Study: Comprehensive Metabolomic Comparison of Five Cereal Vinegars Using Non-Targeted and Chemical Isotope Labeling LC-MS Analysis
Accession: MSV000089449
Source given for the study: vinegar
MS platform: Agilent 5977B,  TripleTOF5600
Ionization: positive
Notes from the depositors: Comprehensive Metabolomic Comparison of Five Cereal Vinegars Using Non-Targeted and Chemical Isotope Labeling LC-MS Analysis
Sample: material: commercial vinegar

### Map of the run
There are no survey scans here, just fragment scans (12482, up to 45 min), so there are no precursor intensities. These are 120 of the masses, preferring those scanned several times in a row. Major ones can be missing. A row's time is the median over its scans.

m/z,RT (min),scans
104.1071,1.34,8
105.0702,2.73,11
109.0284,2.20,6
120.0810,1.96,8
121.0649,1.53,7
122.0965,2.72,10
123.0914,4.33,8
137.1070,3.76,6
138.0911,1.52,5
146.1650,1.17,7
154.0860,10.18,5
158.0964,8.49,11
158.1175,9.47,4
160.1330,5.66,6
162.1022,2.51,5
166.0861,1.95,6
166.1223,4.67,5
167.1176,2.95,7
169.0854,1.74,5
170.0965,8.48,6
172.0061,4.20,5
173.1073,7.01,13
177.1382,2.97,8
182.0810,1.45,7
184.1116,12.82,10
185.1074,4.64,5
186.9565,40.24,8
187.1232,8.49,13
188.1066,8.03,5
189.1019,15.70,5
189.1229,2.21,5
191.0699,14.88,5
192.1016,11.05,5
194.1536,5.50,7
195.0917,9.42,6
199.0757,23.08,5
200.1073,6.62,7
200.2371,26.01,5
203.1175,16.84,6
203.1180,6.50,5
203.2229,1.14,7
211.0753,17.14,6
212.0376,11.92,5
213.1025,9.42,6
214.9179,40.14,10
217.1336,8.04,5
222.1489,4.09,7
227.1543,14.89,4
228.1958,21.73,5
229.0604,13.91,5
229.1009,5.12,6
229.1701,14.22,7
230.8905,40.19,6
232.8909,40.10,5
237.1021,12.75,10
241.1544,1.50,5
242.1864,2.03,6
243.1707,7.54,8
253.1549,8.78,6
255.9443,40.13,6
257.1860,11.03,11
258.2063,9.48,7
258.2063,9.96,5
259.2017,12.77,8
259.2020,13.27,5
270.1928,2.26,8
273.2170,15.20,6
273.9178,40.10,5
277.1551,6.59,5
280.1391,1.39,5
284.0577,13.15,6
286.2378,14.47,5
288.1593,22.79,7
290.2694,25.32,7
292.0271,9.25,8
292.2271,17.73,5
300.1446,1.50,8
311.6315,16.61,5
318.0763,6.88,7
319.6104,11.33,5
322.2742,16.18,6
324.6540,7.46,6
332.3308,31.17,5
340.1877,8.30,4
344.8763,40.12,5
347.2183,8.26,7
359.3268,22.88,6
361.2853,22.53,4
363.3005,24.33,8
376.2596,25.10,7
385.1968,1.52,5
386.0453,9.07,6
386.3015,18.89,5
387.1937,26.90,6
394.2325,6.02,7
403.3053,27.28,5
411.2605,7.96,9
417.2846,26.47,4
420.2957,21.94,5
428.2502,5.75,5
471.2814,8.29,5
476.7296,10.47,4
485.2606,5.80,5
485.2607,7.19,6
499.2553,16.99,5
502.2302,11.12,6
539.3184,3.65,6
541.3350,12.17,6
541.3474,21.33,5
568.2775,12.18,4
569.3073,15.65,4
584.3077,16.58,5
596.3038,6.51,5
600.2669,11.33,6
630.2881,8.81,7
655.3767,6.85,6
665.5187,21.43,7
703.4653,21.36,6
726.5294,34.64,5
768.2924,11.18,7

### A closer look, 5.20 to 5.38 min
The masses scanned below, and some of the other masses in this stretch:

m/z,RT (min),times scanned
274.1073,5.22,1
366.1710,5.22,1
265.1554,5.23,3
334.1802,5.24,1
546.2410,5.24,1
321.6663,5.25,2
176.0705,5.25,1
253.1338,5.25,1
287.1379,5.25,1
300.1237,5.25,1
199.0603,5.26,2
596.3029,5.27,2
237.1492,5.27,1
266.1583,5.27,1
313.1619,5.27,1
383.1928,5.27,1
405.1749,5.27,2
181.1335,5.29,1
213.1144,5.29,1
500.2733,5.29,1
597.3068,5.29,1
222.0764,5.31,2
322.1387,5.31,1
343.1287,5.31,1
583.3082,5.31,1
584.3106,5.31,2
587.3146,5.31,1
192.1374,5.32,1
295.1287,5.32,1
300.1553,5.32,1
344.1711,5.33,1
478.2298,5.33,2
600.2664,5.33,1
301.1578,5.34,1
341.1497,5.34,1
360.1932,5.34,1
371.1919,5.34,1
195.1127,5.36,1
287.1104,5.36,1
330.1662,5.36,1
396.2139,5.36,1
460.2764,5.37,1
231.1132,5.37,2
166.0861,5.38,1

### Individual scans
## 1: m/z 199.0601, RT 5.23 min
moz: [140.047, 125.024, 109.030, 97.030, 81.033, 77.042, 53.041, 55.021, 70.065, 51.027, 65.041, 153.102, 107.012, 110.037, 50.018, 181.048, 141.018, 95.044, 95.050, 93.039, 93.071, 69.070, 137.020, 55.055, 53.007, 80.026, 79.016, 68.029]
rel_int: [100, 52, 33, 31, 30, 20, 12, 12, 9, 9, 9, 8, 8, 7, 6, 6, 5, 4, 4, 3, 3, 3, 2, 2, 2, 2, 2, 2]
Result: [M+H]+ of C9H10O5; best candidate, uncertain: Syringic acid, COc1cc(C(=O)O)cc(OC)c1O. Confidence 0.70. Likely class: Benzene and substituted derivatives. A better scan would help confirm this.
Possible structures for C9H10O5 [M+H]+ (probability):
  Syringic acid, COc1cc(C(=O)O)cc(OC)c1O: 0.70
  none of these: 0.30

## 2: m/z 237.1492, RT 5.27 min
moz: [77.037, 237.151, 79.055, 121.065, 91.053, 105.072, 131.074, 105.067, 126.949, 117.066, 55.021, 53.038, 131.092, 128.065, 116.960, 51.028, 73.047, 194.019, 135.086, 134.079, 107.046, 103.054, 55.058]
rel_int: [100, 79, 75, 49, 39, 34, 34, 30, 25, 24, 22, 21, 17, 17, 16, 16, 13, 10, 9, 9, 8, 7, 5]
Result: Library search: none. No formula scored well. Low-mass fragments fit 103.054 C8H7+, 79.055 C6H7+, 53.038 C4H5+.

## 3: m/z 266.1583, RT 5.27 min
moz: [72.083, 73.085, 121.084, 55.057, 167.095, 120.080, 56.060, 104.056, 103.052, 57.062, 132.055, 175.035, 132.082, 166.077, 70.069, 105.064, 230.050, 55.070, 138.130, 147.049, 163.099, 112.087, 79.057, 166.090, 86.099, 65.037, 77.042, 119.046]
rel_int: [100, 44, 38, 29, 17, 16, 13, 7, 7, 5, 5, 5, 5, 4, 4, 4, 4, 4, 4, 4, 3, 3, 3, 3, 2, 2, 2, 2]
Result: Ion formula probably C14H21N2O3+. The selected precursor is its M+1 isotope peak.

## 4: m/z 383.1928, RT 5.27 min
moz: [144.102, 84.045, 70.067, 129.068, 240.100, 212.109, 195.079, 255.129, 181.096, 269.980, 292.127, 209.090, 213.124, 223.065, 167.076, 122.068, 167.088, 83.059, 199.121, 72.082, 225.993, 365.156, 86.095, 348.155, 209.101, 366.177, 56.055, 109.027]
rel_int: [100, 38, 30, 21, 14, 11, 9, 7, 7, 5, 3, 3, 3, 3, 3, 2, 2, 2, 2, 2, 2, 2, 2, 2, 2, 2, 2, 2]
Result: Likely formula C17H26N4O6 ([M+H]+, ion C17H27N4O6+). Confidence 0.94. Likely class: Carboxylic acids and derivatives.
Possible structures for C17H26N4O6 [M+H]+ (probability):
  CCOC(=O)C1CCCN1C(=O)C(CCC(N)=O)NC(=O)C1CCC(=O)N1 (in silico): 0.21
  none of these: 0.79

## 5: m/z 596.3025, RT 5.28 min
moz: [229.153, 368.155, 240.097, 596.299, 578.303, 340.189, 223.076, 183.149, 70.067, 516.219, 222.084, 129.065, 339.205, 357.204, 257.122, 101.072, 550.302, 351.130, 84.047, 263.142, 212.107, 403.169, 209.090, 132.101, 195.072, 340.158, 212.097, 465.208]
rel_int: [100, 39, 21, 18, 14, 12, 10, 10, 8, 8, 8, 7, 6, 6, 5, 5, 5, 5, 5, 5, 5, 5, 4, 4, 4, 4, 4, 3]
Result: Likely formula C26H41N7O9 ([M+H]+, ion C26H42N7O9+). Confidence 0.94. Likely class: Polypeptides.

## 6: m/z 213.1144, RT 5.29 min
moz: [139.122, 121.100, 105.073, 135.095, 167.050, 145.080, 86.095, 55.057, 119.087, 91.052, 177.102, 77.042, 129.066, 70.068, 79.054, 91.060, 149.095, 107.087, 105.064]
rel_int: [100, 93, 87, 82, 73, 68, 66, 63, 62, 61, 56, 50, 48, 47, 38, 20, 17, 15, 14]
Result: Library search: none. No formula scored well. Low-mass fragments fit 119.087 C9H11+, 107.087 C8H11+, 79.054 C6H7+.

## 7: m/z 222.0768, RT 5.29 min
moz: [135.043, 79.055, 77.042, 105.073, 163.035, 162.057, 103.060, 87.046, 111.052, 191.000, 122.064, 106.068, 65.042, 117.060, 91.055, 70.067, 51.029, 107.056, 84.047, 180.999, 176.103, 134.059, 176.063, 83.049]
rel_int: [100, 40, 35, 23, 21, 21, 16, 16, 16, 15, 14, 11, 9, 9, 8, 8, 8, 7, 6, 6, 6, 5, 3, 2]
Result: Ion formula probably C11H12NO4+. A better scan would help confirm this.

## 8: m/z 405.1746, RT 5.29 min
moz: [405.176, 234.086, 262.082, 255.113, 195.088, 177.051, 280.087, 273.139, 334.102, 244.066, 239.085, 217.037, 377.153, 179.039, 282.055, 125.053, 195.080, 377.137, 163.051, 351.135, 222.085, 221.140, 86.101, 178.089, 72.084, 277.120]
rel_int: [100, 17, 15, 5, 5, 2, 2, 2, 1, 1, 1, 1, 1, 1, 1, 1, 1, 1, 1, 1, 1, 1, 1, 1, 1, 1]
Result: Elutes with scan 4, and together they fit one molecule, C17H26N4O6, as [M+H]+ there and [M+Na]+ here. The ion is then C17H26N4NaO6+.

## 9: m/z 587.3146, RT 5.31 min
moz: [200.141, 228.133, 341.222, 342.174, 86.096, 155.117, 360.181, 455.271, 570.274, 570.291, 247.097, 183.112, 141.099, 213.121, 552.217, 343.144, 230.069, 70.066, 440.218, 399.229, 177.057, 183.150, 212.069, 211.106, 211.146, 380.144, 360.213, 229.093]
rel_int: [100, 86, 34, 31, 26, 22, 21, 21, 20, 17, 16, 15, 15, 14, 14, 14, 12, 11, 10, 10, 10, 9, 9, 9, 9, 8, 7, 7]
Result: Ion formula probably C24H43N8O9+. Confidence 0.57.
Possible structures for C24H42N8O9 [M+H]+ (probability):
  CC(C)CC(N)C(=O)NC(CC(N)=O)C(=O)NC(CC(C)C)C(=O)NC(CC(N)=O)C(=O)NC(CC(N)=O)C(=O)O (in silico): 0.11
  none of these: 0.89

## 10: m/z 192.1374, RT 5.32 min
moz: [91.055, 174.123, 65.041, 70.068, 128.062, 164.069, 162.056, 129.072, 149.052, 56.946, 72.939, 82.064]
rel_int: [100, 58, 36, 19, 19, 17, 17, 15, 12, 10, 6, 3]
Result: Ion formula C12H18NO+; adduct and structure open.

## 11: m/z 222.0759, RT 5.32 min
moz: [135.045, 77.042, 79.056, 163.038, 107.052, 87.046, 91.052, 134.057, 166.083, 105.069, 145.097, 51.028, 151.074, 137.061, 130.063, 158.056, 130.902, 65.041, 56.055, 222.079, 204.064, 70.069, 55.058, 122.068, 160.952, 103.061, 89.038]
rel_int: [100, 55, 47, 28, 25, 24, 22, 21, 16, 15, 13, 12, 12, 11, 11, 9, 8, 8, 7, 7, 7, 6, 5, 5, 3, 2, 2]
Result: Ion formula probably C11H12NO4+. A better scan would help confirm this.

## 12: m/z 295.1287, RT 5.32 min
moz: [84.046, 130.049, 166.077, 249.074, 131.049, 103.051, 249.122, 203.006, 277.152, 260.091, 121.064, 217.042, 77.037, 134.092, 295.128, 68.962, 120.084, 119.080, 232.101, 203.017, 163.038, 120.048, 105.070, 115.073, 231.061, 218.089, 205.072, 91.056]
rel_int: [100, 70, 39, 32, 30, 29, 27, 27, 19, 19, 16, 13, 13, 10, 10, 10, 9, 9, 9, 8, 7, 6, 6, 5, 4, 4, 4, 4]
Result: Ion formula probably C14H19N2O5+. The call may need more than this one scan.

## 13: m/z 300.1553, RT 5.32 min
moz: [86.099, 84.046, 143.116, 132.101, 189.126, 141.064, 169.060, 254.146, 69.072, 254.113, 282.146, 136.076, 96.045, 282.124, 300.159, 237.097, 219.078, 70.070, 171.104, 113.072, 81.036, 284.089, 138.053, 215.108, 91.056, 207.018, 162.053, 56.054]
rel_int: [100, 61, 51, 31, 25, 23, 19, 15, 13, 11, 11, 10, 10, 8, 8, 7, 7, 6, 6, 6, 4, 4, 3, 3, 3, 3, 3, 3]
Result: Ion formula probably C13H22N3O5+. The call may need more than this one scan. Much of the strong signal is not assigned to this ion.

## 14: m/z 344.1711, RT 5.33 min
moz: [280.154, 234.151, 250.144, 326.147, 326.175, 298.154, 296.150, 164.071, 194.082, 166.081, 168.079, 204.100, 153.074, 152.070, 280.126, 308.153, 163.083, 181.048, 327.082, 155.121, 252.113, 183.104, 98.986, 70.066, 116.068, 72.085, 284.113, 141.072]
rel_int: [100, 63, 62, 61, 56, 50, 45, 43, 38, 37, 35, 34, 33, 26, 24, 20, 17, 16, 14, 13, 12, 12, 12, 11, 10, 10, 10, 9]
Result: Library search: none. No formula scored well. Losses from the precursor: 2 H2O to 308.153. Low-mass fragments fit 70.066 C4H8N+.

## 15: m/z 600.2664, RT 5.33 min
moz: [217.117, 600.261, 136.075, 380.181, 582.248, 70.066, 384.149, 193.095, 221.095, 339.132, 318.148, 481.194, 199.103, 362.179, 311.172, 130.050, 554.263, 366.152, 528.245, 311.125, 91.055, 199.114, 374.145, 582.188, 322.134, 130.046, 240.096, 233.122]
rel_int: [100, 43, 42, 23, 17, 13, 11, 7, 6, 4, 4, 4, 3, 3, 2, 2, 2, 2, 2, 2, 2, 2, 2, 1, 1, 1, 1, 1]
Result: Likely formula C29H37N5O9 ([M+H]+, ion C29H38N5O9+). Confidence 0.94. Likely class: Polypeptides.
Possible structures for C29H37N5O9 [M+H]+ (probability):
  Gluten exorphin A5, CC(O)C(NC(=O)C1CCCN1C(=O)C(Cc1ccc(O)cc1)NC(=O)C(Cc1ccc(O)cc1)NC(=O)CN)C(=O)O: 0.36
  CC(O)C(NC(=O)C1CCCN1C(=O)C(Cc1ccc(O)cc1)NC(=O)CNC(=O)C(N)Cc1ccc(O)cc1)C(=O)O (in silico): 0.07
  none of these: 0.57

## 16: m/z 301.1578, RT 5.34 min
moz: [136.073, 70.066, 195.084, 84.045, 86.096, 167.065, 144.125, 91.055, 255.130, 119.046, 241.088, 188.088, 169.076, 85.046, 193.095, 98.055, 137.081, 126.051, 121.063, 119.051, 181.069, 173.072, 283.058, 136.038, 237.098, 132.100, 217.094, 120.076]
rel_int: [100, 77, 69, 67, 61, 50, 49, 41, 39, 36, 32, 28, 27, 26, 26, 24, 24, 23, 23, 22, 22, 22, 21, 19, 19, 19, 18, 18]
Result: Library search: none. No formula scored well. Low-mass fragments fit 91.055 C7H7+, 86.096 C5H12N+, 84.045 C4H6NO+, 70.066 C4H8N+.

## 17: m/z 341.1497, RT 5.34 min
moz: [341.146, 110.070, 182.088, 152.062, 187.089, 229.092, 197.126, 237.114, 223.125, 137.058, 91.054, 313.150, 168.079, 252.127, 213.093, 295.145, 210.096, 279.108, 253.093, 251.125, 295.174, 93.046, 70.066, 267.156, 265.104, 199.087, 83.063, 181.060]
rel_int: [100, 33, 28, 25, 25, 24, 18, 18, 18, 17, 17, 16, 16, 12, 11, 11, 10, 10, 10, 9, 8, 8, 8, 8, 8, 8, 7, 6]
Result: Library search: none. No formula scored well. Losses from the precursor: CH2O2 to 295.145. Low-mass fragments fit 70.066 C4H8N+.

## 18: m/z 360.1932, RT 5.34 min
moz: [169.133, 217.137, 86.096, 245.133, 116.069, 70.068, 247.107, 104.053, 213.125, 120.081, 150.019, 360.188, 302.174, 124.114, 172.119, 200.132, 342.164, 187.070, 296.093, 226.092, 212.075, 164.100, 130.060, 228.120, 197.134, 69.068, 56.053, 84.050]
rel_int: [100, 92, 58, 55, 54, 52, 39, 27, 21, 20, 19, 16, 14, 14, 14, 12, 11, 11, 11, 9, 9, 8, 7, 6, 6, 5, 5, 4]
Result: Likely formula C16H29N3O4S ([M+H]+, ion C16H30N3O4S+). Confidence 0.96.
Possible structures for C16H29N3O4S [M+H]+ (probability):
  Leu-Met-Pro, CSCCC(NC(=O)C(N)CC(C)C)C(=O)N1CCCC1C(=O)O: 0.13
  none of these: 0.87

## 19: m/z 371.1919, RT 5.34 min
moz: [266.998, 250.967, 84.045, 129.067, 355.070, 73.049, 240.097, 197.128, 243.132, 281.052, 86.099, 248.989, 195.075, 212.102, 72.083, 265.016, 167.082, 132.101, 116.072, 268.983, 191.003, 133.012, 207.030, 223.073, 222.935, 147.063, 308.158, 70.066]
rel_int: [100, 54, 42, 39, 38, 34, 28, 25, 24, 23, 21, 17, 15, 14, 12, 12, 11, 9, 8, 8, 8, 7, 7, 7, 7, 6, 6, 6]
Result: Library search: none. No formula scored well. Low-mass fragments fit 84.045 C4H6NO+, 70.066 C4H8N+.

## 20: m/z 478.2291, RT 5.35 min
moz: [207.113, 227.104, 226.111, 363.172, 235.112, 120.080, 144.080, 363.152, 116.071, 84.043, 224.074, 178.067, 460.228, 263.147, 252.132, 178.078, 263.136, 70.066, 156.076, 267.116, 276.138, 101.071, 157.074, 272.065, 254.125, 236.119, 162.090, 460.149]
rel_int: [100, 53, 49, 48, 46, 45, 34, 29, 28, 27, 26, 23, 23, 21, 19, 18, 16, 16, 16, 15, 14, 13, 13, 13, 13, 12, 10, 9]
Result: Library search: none. No formula scored well. Low-mass fragments fit 116.071 C5H10NO2+, 101.071 C4H9N2O+, 70.066 C4H8N+.

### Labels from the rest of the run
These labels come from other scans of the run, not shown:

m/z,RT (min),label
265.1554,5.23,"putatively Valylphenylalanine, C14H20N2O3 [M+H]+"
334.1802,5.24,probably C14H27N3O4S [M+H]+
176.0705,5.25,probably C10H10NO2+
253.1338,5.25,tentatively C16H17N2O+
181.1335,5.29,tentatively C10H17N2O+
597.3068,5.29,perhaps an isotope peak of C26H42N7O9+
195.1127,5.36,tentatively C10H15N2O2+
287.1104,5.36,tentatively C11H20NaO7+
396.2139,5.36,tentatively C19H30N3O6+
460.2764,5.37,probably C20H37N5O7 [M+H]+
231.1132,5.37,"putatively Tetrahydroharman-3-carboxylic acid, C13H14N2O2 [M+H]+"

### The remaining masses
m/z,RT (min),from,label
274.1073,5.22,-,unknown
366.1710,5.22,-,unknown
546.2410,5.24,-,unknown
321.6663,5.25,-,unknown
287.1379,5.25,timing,probably [M+Na]+ of the molecule that gives 265.1554 (putatively Valylphenylalanine)
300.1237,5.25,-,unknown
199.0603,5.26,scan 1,"tentatively Syringic acid, C9H10O5 [M+H]+"
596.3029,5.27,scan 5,probably C26H41N7O9 [M+H]+
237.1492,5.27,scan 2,unknown
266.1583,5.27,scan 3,perhaps an isotope peak of C14H21N2O3+
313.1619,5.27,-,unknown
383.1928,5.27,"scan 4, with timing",probably [M+H]+ of the molecule that gives 405.1749 (C17H26N4O6)
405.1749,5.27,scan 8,probably C17H26N4O6 [M+Na]+
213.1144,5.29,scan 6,unknown
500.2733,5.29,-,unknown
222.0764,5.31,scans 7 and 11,tentatively C11H12NO4+
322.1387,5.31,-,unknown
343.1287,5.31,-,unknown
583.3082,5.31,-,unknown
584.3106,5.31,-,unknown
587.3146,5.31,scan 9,tentatively C24H43N8O9+
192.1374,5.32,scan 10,probably C12H18NO+
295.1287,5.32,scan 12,tentatively C14H19N2O5+
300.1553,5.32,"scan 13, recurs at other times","tentatively C13H22N3O5+ (the spectrum may be mixed) (perhaps background, or a peak's tail)"
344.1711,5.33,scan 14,unknown
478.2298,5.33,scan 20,unknown
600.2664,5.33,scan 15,probably C29H37N5O9 [M+H]+
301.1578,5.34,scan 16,unknown
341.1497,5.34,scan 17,unknown
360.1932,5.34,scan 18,probably C16H29N3O4S [M+H]+
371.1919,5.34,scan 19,unknown
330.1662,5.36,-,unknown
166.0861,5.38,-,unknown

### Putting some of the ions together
- At 5.23 min, 2 masses probably come from one molecule, putatively Valylphenylalanine (C14H20N2O3): 265.1554 [M+H]+ and 287.1379 [M+Na]+.
- At 5.27 min, 2 masses probably come from one molecule, C17H26N4O6: 405.1749 [M+Na]+ and 383.1928 [M+H]+.